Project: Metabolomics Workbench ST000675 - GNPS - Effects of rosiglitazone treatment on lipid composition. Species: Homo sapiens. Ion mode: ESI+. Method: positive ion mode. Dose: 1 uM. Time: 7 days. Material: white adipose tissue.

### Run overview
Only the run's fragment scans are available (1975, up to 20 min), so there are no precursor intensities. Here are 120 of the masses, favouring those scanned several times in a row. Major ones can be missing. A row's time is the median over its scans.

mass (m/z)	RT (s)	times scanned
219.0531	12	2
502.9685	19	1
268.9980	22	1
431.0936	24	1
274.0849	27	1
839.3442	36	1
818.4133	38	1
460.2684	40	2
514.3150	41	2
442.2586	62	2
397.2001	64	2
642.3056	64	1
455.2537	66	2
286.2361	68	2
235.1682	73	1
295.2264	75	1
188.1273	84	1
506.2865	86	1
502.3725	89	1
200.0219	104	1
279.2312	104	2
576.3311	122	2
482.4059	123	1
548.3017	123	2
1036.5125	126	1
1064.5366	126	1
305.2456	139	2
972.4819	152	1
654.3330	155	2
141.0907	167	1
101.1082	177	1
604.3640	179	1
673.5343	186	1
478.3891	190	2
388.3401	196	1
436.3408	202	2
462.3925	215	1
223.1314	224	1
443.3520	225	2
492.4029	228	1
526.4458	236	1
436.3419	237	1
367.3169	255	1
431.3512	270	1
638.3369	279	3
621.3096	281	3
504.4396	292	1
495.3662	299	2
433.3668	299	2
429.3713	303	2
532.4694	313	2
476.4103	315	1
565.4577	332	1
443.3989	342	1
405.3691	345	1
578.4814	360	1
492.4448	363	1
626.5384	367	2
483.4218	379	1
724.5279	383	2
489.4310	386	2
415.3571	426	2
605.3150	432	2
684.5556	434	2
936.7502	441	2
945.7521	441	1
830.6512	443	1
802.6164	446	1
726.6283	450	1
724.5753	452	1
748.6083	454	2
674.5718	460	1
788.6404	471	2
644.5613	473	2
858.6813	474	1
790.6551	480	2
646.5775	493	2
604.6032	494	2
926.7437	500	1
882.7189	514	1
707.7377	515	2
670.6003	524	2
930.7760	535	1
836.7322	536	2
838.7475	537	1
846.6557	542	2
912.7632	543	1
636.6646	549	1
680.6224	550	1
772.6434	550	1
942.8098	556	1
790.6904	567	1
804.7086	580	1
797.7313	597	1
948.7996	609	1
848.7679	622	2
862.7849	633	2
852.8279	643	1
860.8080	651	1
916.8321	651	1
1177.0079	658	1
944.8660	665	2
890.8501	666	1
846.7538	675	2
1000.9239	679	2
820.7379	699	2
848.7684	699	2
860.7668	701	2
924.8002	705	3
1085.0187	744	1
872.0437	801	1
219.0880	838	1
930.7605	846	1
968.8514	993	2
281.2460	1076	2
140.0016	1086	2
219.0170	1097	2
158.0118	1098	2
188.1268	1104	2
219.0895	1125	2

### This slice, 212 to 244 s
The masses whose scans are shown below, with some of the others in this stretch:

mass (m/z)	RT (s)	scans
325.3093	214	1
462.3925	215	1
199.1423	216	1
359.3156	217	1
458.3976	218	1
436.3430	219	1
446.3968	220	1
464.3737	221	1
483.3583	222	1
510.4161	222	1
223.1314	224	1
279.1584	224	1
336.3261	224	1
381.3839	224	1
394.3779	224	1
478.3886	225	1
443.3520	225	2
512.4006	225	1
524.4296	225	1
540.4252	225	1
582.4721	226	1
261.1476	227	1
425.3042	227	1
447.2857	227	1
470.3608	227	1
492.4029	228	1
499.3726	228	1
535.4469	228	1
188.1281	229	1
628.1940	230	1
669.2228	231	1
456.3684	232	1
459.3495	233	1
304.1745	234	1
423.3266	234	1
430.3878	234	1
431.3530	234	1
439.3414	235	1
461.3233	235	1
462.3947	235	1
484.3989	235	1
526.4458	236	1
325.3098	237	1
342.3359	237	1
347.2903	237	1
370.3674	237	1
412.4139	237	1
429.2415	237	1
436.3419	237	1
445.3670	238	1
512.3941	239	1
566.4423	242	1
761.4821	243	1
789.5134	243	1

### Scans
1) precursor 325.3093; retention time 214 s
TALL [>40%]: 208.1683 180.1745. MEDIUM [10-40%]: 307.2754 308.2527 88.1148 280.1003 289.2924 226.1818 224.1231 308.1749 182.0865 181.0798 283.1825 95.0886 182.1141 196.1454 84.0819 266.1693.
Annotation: By mass alone: 84.0819 C5H10N+.

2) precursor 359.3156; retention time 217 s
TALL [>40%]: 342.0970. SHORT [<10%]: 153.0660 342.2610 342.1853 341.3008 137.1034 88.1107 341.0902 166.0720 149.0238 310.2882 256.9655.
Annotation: Tentative composition C21H43O4+. This scan alone may not settle the call. Much of the strong signal is not assigned to this ion.

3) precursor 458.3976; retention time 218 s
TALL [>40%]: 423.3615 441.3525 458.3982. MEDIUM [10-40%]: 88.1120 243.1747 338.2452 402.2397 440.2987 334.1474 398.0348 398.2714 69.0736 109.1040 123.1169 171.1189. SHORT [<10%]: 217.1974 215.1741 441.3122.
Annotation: Tentative composition C30H52NO2+.

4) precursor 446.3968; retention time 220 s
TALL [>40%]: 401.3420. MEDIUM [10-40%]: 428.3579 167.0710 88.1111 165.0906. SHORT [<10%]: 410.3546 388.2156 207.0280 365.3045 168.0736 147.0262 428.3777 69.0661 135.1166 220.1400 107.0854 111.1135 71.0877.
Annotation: Losses from the precursor: C2H7N to 401.3420. Candidate ion formulas, none certain: C29H52NO2+, score 0.50. If right, neutral C29H51NO2, [M+H]+. If C29H52NO2+: fragments: 401.3420 C27H45O2+, 165.0906 C10H13O2+, 135.1166 C10H15+, 88.1111 C5H14N+.

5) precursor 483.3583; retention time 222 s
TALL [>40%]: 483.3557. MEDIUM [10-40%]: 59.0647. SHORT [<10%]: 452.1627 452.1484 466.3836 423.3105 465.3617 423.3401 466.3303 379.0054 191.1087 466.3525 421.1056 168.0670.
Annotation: Losses from the precursor: NH3 to 466.3303, C2H4O2 to 423.3401.

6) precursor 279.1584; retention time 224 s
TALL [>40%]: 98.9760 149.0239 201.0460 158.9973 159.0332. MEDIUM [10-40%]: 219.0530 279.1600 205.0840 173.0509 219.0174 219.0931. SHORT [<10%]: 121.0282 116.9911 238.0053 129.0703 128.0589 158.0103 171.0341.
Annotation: Likely calcium adduct ion: CaC10H27N2O4+. Estimated probability 0.73.

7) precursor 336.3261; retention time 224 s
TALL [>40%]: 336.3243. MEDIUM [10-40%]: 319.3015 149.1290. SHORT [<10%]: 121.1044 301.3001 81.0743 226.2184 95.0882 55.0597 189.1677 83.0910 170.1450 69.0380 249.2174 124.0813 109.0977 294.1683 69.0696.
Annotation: Tentative composition C22H42NO+.

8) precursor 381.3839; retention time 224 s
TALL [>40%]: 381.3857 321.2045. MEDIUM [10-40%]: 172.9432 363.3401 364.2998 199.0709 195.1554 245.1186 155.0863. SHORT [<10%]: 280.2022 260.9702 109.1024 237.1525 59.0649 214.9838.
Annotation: By mass alone: 155.0863 C12H11+, 109.1024 C8H13+.

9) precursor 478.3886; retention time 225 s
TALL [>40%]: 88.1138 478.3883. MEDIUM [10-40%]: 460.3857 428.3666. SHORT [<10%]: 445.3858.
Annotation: Tentative composition C29H52NO4+. This scan alone may not settle the call. Much of the strong signal is not assigned to this ion.

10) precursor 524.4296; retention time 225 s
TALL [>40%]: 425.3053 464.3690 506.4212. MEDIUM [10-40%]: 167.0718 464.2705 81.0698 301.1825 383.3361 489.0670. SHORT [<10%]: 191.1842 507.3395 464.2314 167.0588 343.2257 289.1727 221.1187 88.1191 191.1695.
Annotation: Tentative composition C31H58NO5+.

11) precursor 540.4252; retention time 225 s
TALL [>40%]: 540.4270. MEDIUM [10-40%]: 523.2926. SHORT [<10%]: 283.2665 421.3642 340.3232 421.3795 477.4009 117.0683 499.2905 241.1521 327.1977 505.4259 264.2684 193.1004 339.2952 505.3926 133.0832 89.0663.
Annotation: Tentative composition C31H58NO6+.

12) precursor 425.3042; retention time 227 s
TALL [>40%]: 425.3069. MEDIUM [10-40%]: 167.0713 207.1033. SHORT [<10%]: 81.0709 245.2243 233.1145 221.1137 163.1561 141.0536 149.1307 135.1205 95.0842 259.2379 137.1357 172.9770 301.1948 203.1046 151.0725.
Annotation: Likely formula C28H40O3 ([M+H]+, ion C28H41O3+).

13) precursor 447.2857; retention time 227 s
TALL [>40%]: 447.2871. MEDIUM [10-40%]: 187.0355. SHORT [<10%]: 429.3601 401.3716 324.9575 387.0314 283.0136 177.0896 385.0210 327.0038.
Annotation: Appears at about the same time as scan 12, and together they fit one molecule, C28H40O3, as [M+H]+ there and [M+Na]+ here. So this ion is probably C28H40NaO3+.
Assigned peaks:
  177.0896 = C9H14NaO2+
  187.0355 = C9H8NaO3+
  447.2871 = precursor

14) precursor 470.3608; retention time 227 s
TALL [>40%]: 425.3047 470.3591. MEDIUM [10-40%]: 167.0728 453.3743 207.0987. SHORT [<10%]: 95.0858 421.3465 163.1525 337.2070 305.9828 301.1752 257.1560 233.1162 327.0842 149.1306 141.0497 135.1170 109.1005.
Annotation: Tentative composition C30H48NO3+. Estimated probability 0.73.
Assigned peaks:
  95.0858 = C7H11+
  233.1162 = C14H17O3+
  257.1560 = C17H21O2+
  425.3047 = C28H41O3+ (C2H7N lost)
  470.3591 = precursor

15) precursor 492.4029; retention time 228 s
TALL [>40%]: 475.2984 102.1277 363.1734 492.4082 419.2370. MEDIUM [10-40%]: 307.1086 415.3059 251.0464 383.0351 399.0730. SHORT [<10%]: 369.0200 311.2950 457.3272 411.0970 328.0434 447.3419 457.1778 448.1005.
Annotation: Tentative composition C30H54NO4+. This spectrum alone may not be enough to confirm it. Much of the strong signal is not assigned to this ion.

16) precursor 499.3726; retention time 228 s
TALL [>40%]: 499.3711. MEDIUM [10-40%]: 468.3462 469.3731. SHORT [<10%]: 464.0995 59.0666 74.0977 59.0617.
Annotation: By mass alone: 74.0977 C4H12N+, 59.0617 C2H7N2+.

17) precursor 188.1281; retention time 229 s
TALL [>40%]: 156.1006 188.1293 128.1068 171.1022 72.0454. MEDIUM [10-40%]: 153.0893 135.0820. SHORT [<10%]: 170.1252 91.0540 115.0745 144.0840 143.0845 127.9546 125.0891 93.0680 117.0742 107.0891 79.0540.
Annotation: Tentative composition C9H18NO3+. This spectrum alone may not be enough to confirm it. Estimated probability 0.58.
Assigned peaks:
  72.0454 = C3H6NO+ (C6H12O2 lost)
  79.0540 = C6H7+
  91.0540 = C7H7+
  115.0745 = C6H11O2+ (C3H7NO lost)
  128.1068 = C7H14NO+ (C2H4O2 lost)
  135.0820 = C9H11O+ (2 H2O + NH3 lost)
  171.1022 = C9H15O3+ (NH3 lost)
  188.1293 = precursor

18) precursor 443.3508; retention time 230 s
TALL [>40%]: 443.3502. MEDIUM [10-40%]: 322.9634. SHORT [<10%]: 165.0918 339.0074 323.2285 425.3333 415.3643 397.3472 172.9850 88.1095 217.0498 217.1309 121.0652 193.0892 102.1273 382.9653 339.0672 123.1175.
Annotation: Losses from the precursor: CH2O2 to 397.3472. By mass alone: 123.1175 C9H15+, 102.1273 C6H16N+.

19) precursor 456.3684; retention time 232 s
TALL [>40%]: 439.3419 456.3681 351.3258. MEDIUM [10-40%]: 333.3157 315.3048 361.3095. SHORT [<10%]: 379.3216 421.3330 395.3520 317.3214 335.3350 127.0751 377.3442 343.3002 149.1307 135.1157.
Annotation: The ion is C26H50NO5+. Estimated probability 0.99. Class: Fatty Acyls.
Assigned peaks:
  315.3048 = C23H39+
  317.3214 = C23H41+ (C3H9NO5 lost)
  333.3157 = C23H41O+ (C3H9NO4 lost)
  351.3258 = C23H43O2+ (C3H7NO3 lost)
  361.3095 = C24H41O2+
  379.3216 = C24H43O3+ (C2H7NO2 lost)
  395.3520 = C25H47O3+ (CH3NO2 lost)
  421.3330 = C26H45O4+ (H2O + NH3 lost)
  439.3419 = C26H47O5+ (NH3 lost)
  456.3681 = precursor

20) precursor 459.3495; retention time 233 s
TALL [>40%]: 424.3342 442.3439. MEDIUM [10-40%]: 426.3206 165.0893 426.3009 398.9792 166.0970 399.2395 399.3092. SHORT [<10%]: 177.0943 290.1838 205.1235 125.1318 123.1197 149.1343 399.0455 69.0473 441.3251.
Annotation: By mass alone: 125.1318 C9H17+.

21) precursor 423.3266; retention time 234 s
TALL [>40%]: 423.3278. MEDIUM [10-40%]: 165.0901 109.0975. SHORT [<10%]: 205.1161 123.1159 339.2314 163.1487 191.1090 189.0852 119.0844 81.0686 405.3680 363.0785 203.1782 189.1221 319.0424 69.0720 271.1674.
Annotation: Tentative composition C29H43O2+.

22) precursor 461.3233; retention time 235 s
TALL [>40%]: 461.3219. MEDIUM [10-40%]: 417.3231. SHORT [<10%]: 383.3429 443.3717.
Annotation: The ion is C26H46NaO5+. This ion alone may not settle the call.

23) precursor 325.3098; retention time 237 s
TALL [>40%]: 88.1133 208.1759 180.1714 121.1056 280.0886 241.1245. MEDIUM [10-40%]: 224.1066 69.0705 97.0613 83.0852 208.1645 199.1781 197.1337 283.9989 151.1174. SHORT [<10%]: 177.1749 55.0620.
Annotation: By mass alone: 88.1133 C5H14N+, 83.0852 C6H11+, 69.0705 C5H9+.

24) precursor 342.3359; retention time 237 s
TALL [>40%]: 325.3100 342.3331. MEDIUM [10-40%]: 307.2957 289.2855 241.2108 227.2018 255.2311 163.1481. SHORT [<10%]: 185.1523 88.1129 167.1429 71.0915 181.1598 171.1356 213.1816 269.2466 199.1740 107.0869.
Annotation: The ion is C21H44NO2+. Estimated probability 0.99.
Assigned peaks:
  107.0869 = C8H11+
  163.1481 = C12H19+
  167.1429 = C11H19O+
  181.1598 = C12H21O+
  185.1523 = C11H21O2+ (C10H23N lost)
  227.2018 = C14H27O2+ (C7H17N lost)
  255.2311 = C16H31O2+ (C5H13N lost)
  269.2466 = C17H33O2+ (C4H11N lost)
  325.3100 = C21H41O2+ (NH3 lost)
Chance of each structure for C21H40O2 [M+NH4]+:
  10-[(1R,2S)-2-octylcyclopropyl]decanoic acid, CCCCCCCCC1CC1CCCCCCCCCC(=O)O, p=10%
  something else, p=90%

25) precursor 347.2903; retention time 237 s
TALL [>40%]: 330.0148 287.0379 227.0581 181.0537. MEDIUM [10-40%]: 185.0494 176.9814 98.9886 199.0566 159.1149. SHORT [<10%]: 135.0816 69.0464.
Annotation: The ion is C21H40NaO2+. This ion alone may not settle the call.

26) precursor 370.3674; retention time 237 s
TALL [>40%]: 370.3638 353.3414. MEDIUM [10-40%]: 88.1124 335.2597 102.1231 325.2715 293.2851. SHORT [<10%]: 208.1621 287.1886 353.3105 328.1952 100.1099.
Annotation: Losses from the precursor: NH3 to 353.3414. Candidate ion formulas, none certain: C23H48NO2+, score 0.73. If right, neutral C23H47NO2, [M+H]+. If C23H48NO2+: assigned product ions: 353.3414 C23H45O2+, 293.2851 C20H37O+, 88.1124 C5H14N+.

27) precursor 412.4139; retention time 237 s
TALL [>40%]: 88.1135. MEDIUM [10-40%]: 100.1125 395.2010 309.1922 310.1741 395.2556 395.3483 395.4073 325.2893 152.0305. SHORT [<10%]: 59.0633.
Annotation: Tentative composition C26H54NO2+.

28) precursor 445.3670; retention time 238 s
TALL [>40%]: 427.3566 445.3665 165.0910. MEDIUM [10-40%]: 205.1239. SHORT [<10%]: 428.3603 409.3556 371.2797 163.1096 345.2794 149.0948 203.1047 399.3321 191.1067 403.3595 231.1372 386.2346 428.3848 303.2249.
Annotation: The ion is C29H49O3+. Estimated probability 1.00. Class: Prenol lipids.
Assigned peaks:
  165.0910 = C10H13O2+
  191.1067 = C12H15O2+
  205.1239 = C13H17O2+
  345.2794 = C23H37O2+ (C6H12O lost)
  427.3566 = C29H47O2+ (H2O lost)
  445.3665 = precursor
Chance of each structure for C29H48O3 [M+H]+:
  Cc1c(C)c2c(c(C)c1O)CCC(C)(CCCC(C)CCCC(C)CCCC(C)C=O)O2 (in silico), p=9%
  CC(C)=CCCC(C)CCCC(C)CCCC(C)(O)CCC1=C(C)C(=O)C(C)=C(C)C1=O, p=3%
  something else, p=88%

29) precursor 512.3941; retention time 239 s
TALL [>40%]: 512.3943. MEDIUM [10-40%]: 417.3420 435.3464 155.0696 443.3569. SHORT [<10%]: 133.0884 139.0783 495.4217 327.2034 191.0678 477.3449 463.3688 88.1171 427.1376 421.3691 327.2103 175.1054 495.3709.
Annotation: Tentative composition C29H54NO6+. Estimated probability 0.55.
Assigned peaks:
  155.0696 = C8H11O3+
  421.3691 = C27H49O3+ (C2H5NO3 lost)
  435.3464 = C27H47O4+ (C2H7NO2 lost)
  495.3709 = C29H51O6+ (NH3 lost)
  512.3943 = precursor

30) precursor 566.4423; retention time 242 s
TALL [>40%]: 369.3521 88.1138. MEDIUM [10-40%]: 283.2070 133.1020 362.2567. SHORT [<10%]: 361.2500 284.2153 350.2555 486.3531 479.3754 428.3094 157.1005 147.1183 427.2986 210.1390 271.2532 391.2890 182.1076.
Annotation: Tentative composition C33H60NO6+. Estimated probability 0.70.
Assigned peaks:
  133.1020 = C10H13+
  147.1183 = C11H15+
  157.1005 = C12H13+
  283.2070 = C20H27O+
  350.2555 = C17H36NO6+
  362.2567 = C18H36NO6+
  369.3521 = C27H45+ (C6H15NO6 lost)
  479.3754 = C29H51O5+ (C4H9NO lost)
Chance of each structure for C33H56O6 [M+NH4]+:
  cholesteryl galactoside, CC(C)CCCC(C)C1CCC2C3CC=C4CC(OC5OC(CO)C(O)C(O)C5O)CCC4(C)C3CCC12C, p=10%
  CC(C)CCCC(C)C1CCC2C3CC=C4C(OC5OC(CO)C(O)C(O)C5O)CCCC4(C)C3CCC12C, p=4%
  CC(C)CCCC(C)C1CCC2C3CC=C4CC(OC5C(O)OC(CO)C(O)C5O)CCC4(C)C3CCC12C, p=3%
  something else, p=83%

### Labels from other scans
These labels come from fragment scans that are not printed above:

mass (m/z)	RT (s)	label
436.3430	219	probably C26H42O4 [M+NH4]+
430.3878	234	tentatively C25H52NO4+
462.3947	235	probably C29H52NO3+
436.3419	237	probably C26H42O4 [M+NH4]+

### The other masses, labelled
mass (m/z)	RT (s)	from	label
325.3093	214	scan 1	unlabelled
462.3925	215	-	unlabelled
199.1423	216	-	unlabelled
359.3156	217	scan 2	tentatively C21H43O4+ (the spectrum may be mixed)
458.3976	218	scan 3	tentatively C30H52NO2+
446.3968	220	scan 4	unlabelled
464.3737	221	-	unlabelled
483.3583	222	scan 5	unlabelled
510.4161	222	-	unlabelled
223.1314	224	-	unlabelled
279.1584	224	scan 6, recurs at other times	probably a calcium adduct ion (perhaps background, or a peak's tail)
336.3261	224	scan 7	tentatively C22H42NO+
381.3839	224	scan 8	unlabelled
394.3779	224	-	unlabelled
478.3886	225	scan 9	tentatively C29H52NO4+ (the spectrum may be mixed)
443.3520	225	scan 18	unlabelled
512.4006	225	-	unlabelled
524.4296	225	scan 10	tentatively C31H58NO5+
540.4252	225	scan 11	tentatively C31H58NO6+
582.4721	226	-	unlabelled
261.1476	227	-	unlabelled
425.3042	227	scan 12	probably C28H40O3 [M+H]+
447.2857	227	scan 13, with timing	probably [M+Na]+ of the molecule that gives 425.3042 (C28H40O3)
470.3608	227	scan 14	tentatively C30H48NO3+
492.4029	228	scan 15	tentatively C30H54NO4+ (the spectrum may be mixed)
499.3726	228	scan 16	unlabelled
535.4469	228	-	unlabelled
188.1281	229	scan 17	tentatively C9H18NO3+
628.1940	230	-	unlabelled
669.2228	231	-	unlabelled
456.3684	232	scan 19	C26H50NO5+
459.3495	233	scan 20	unlabelled
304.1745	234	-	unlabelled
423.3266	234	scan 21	tentatively C29H43O2+
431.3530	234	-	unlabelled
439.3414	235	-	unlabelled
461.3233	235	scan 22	probably C26H46NaO5+
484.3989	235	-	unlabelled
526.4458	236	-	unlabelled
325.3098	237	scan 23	unlabelled
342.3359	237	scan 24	C21H44NO2+
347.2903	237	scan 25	probably C21H40NaO2+
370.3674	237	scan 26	unlabelled
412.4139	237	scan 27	tentatively C26H54NO2+
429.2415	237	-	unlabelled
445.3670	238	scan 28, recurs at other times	C29H49O3+ (perhaps background, or a peak's tail)
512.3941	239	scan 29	tentatively C29H54NO6+
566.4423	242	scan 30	tentatively C33H60NO6+
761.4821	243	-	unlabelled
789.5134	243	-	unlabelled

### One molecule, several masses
- At 227 s, 2 masses probably come from one molecule, C28H40O3: 425.3042 [M+H]+ and 447.2857 [M+Na]+.